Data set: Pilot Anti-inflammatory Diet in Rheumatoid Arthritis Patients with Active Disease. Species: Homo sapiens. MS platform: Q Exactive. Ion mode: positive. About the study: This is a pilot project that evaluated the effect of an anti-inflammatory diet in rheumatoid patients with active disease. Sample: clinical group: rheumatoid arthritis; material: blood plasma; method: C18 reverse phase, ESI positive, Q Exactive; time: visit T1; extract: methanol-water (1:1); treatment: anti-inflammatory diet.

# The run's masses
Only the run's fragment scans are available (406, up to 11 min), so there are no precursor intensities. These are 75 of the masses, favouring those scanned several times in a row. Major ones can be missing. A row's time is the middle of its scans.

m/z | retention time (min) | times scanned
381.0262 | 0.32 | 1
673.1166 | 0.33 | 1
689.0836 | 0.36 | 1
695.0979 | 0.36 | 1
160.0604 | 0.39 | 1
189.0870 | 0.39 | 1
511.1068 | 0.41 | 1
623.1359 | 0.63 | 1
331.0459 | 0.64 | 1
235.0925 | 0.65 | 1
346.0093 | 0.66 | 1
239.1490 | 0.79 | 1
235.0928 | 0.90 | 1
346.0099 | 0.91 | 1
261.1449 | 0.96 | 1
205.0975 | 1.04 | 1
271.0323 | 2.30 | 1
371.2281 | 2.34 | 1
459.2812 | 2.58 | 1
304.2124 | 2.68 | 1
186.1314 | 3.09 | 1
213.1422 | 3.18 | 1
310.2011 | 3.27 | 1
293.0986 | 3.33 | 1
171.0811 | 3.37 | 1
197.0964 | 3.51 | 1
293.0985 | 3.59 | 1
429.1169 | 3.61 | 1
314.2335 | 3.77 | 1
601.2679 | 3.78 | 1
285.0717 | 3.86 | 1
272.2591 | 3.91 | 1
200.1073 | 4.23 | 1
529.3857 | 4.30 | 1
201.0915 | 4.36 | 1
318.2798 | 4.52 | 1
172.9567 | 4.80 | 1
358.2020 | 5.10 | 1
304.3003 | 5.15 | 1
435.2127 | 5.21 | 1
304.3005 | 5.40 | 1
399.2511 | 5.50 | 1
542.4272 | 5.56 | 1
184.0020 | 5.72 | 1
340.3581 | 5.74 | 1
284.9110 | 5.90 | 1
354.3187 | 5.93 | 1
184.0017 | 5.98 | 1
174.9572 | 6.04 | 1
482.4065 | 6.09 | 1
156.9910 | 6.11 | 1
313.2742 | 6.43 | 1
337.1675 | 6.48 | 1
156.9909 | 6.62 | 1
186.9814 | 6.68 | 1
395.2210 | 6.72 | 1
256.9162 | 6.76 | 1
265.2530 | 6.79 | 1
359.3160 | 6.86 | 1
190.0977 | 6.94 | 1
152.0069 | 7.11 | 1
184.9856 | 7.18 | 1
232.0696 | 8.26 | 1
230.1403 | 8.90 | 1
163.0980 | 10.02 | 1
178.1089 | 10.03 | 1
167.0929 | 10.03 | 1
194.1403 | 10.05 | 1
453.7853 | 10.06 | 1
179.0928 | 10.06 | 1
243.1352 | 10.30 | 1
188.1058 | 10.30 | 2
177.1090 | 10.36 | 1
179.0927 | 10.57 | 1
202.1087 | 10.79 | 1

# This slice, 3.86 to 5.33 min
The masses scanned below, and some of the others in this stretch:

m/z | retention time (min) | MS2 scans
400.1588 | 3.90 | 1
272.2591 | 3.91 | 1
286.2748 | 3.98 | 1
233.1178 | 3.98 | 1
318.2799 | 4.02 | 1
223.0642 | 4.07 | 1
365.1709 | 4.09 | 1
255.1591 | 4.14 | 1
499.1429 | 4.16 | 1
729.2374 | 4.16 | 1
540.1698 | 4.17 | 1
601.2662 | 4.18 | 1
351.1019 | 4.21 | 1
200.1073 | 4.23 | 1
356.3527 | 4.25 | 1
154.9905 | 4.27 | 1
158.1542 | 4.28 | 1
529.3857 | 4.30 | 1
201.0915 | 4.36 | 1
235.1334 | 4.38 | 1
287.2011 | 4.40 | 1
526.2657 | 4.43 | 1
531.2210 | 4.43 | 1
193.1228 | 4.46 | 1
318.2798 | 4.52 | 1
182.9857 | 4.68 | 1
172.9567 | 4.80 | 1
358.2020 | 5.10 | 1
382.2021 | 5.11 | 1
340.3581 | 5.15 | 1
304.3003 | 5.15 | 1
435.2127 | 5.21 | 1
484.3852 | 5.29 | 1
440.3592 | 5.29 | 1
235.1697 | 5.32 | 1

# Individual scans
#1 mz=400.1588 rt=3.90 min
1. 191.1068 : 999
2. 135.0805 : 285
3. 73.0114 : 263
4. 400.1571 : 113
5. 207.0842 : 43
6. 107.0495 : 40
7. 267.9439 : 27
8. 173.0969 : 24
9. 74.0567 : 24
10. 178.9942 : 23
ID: Tentative composition C22H26NO4S+.
Annotated peaks:
- 400.1571 = C22H26NO4S+ (precursor)
- 207.0842 = C12H15OS+ (C10H11NO3 lost)
- 191.1068 = C12H15O2+
- 135.0805 = C9H11O+
- 107.0495 = C7H7O+
- 73.0114 = C3H5S+

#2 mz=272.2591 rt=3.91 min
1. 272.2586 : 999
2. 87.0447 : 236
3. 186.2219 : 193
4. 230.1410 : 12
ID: Likely 3-carboxypropyl-decyl-dimethylazanium, CCCCCCCCCC[N+](C)(C)CCCC(=O)O or a close isomer (C16H34NO2, [M]+).
Annotated peaks:
- 272.2586 = C16H34NO2+ (precursor)
- 186.2219 = C12H28N+ (C4H6O2 lost)
- 87.0447 = C4H7O2+ (C12H27N lost)

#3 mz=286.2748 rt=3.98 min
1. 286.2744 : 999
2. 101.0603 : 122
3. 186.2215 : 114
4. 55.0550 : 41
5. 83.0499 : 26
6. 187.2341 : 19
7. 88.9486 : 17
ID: Ion C17H36NO2+, likely [M]+ of C17H36NO2; structure open. Likely class: Fatty Acyls.
Annotated peaks:
- 286.2744 = C17H36NO2+ (precursor)
- 186.2215 = C12H28N+ (C5H8O2 lost)
- 101.0603 = C5H9O2+ (C12H27N lost)
- 83.0499 = C5H7O+
- 55.0550 = C4H7+
Candidates for C17H36NO2 [M]+, with the chance of each:
- CCCCCCCCCC[N+](C)(C)CCCCC(=O)O (in silico) 19%
- not listed 81%

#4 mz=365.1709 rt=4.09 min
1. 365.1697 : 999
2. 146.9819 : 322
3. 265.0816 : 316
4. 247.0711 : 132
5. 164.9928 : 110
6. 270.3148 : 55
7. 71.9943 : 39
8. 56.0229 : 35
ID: Likely bis(2-butoxyethyl) 2-hydroxyethyl phosphate, CCCCOCCOP(=O)(OCCO)OCCOCCCC (C14H31O7P, [M+Na]+).
Annotated peaks:
- 365.1697 = C14H31NaO7P+ (precursor)
- 265.0816 = C8H19NaO6P+ (C6H12O lost)
- 247.0711 = C8H17NaO5P+ (C6H14O2 lost)
- 164.9928 = C2H7NaO5P+
- 146.9819 = C2H5NaO4P+
Candidates for C14H31O7P [M+Na]+, with the chance of each:
- bis(2-butoxyethyl) 2-hydroxyethyl phosphate, CCCCOCCOP(=O)(OCCO)OCCOCCCC 72%
- not listed 28%

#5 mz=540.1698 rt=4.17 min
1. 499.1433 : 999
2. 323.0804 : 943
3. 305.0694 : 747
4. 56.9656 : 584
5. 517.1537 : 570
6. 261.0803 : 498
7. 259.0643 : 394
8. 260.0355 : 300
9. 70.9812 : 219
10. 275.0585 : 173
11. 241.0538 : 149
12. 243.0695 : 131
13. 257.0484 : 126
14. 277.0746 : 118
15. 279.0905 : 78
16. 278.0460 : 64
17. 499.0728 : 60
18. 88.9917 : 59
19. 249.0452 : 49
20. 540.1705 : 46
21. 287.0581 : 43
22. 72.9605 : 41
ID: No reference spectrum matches. Candidate ion formulas, none certain: C28H30NO8S+ 0.31.

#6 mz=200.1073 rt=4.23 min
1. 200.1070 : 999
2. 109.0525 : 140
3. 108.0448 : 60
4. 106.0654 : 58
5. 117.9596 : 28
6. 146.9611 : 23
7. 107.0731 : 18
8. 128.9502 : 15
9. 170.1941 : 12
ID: Ion C13H14NO+, likely [M+H]+ of C13H13NO; structure open.
Annotated peaks:
- 200.1070 = C13H14NO+ (precursor)
- 109.0525 = C6H7NO+•
- 108.0448 = C6H6NO+ (C7H8 lost)
- 107.0731 = C7H9N+•
- 106.0654 = C7H8N+ (C6H6O lost)
Candidates for C13H13NO [M+H]+, with the chance of each:
- p-(p-Toluidino)phenol, Cc1ccc(Nc2ccc(O)cc2)cc1 16%
- 4-(2-methylanilino)phenol, Cc1ccccc1Nc1ccc(O)cc1 3%
- not listed 81%

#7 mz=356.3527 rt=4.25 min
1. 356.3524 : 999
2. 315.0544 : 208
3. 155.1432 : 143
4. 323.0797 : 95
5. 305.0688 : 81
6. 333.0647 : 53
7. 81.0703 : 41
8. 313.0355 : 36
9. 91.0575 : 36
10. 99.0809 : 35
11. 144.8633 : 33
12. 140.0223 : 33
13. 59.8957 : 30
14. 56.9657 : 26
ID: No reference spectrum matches. No formula scored well. By mass alone: 155.1432 C10H19O+, 99.0809 C6H11O+, 81.0703 C6H9+.

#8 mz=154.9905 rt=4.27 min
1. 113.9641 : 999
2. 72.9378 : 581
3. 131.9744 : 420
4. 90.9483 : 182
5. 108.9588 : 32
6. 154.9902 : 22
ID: Reads as inorganic or metal-containing ion.

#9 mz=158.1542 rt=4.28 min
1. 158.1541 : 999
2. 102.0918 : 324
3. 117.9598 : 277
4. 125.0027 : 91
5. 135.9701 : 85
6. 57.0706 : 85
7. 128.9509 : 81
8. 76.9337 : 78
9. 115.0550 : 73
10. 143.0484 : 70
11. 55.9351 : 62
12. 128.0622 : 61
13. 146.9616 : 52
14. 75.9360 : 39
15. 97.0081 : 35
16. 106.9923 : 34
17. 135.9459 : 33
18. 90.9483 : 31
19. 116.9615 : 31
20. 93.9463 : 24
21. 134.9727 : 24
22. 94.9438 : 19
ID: Ion C9H20NO+, likely [M+H]+ of C9H19NO; structure open.

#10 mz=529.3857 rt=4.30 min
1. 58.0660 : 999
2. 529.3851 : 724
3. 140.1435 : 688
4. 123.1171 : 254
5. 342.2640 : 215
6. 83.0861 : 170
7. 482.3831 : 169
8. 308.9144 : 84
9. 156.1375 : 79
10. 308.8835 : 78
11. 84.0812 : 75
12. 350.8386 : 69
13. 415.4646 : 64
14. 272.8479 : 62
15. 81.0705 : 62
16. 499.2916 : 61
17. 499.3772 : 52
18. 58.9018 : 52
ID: Ion C28H53N2O7+, likely [M+H]+ of C28H52N2O7; structure open.
Annotated peaks:
- 529.3851 = C28H53N2O7+ (precursor)
- 499.3772 = C27H51N2O6+ (CH2O lost)
- 342.2640 = C19H36NO4+ (C9H17NO3 lost)
- 140.1435 = C9H18N+
- 123.1171 = C9H15+
- 84.0812 = C5H10N+
- 83.0861 = C6H11+
- 81.0705 = C6H9+
- 58.0660 = C3H8N+

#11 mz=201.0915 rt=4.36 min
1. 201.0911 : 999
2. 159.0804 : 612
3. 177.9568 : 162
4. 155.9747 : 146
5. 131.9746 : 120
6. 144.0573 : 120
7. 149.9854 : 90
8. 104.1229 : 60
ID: Tentative composition C13H13O2+.
Annotated peaks:
- 201.0911 = C13H13O2+ (precursor)
- 159.0804 = C11H11O+ (C2H2O lost)
- 144.0573 = C10H8O+•

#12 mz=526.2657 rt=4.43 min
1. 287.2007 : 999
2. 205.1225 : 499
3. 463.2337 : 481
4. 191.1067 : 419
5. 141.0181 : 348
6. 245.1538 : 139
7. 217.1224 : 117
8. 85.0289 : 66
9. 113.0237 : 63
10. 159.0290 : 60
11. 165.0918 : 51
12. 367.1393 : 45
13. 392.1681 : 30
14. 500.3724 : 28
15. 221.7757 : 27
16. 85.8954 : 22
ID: Ion C26H40NO10+, likely [M+NH4]+ of C26H36O10; structure open. Likely class: Prenol lipids.
Annotated peaks:
- 463.2337 = C25H35O8+ (CH5NO2 lost)
- 367.1393 = C18H23O8+ (C8H17NO2 lost)
- 287.2007 = C19H27O2+
- 245.1538 = C16H21O2+
- 217.1224 = C14H17O2+
- 205.1225 = C13H17O2+
- 191.1067 = C12H15O2+
- 165.0918 = C10H13O2+
- 159.0290 = C6H7O5+
- 141.0181 = C6H5O4+
- 113.0237 = C5H5O3+
- 85.0289 = C4H5O2+

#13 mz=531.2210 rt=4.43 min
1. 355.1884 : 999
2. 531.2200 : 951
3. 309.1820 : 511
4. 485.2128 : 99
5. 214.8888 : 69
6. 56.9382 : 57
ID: Elutes with scan 12, and the two masses fit one molecule, C26H36O10, as [M+NH4]+ there and [M+Na]+ here. That would make the ion C26H36NaO10+.
Annotated peaks:
- 531.2200 = C26H36NaO10+ (precursor)
- 355.1884 = C20H28NaO4+ (C6H8O6 lost)
- 309.1820 = C19H26NaO2+

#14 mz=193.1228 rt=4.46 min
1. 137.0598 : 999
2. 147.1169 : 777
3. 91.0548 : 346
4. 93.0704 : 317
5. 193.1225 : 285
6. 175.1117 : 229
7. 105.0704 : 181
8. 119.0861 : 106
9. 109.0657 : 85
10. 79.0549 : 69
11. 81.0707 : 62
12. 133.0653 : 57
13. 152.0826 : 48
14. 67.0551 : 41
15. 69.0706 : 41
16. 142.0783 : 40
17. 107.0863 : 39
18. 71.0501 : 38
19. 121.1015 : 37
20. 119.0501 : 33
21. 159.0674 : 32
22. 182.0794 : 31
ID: [M+H]+ of C12H16O2; best candidate, uncertain: Senkyunolide A, CCCCC1OC(=O)C2=C1CCC=C2.
Annotated peaks:
- 193.1225 = C12H17O2+ (precursor)
- 175.1117 = C12H15O+ (H2O lost)
- 147.1169 = C11H15+ (CH2O2 lost)
- 137.0598 = C8H9O2+ (C4H8 lost)
- 133.0653 = C9H9O+ (C3H8O lost)
- 119.0861 = C9H11+ (C3H6O2 lost)
- 109.0657 = C7H9O+ (C5H8O lost)
- 105.0704 = C8H9+ (C4H8O2 lost)
- 93.0704 = C7H9+ (C5H8O2 lost)
- 91.0548 = C7H7+ (C5H10O2 lost)
- 81.0707 = C6H9+ (C6H8O2 lost)
- 79.0549 = C6H7+ (C6H10O2 lost)
- 69.0706 = C5H9+ (C7H8O2 lost)
- 67.0551 = C5H7+ (C7H10O2 lost)
Candidates for C12H16O2 [M+H]+, with the chance of each:
- Senkyunolide A, CCCCC1OC(=O)C2=C1CCC=C2 59%
- not listed 41%

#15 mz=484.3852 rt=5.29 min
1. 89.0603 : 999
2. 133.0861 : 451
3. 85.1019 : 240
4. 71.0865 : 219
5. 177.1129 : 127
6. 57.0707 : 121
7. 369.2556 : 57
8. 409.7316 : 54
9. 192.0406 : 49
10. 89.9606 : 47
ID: [M+NH4]+ of C24H50O8; a weak lead is CCCCCCCCCCOCCOCCOCCOCCOCCOCCOCCO or something close to it. Likely class: Organooxygen compounds.
Annotated peaks:
- 177.1129 = C8H17O4+
- 133.0861 = C6H13O3+
- 89.0603 = C4H9O2+
- 85.1019 = C6H13+
- 71.0865 = C5H11+
- 57.0707 = C4H9+

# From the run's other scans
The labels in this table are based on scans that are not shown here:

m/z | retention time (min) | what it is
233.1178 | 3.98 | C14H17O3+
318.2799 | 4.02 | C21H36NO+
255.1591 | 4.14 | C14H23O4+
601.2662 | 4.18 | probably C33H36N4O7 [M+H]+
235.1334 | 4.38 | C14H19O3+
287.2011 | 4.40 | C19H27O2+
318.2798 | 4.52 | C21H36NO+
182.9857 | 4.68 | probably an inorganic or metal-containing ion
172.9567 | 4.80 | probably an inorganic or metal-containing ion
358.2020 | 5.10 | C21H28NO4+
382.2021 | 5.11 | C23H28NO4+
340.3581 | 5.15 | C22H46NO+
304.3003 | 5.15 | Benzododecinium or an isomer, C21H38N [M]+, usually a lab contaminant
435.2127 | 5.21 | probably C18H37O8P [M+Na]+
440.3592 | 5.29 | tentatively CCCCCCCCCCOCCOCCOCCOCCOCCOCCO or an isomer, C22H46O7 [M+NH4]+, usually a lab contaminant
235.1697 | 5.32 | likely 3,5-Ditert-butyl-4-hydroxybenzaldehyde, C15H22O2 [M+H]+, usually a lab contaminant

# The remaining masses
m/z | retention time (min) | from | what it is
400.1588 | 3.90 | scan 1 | tentatively C22H26NO4S+
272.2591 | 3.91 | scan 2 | likely 3-carboxypropyl-decyl-dimethylazanium or an isomer, C16H34NO2 [M]+, usually a lab contaminant
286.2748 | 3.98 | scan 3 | probably C17H36NO2 [M]+
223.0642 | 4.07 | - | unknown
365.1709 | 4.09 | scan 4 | likely bis(2-butoxyethyl) 2-hydroxyethyl phosphate, C14H31O7P [M+Na]+, usually a lab contaminant
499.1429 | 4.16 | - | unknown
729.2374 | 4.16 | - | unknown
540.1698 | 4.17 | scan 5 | unknown
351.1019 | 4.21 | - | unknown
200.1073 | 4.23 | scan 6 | probably C13H13NO [M+H]+
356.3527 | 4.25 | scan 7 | unknown
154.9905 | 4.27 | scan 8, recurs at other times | probably an inorganic or metal-containing ion (perhaps background, or a peak's tail)
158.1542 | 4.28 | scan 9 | probably C9H19NO [M+H]+
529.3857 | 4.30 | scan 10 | probably C28H52N2O7 [M+H]+
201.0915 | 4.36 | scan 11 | tentatively C13H13O2+
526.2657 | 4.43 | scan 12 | probably C26H36O10 [M+NH4]+
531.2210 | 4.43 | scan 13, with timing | probably [M+Na]+ of the molecule that gives 526.2657 (C26H36O10)
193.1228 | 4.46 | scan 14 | tentatively Senkyunolide A, C12H16O2 [M+H]+
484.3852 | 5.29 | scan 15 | tentatively CCCCCCCCCCOCCOCCOCCOCCOCCOCCOCCO or an isomer, C24H50O8 [M+NH4]+, usually a lab contaminant

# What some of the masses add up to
- At 4.43 min, 2 masses probably come from one molecule, C26H36O10: 526.2657 [M+NH4]+ and 531.2210 [M+Na]+.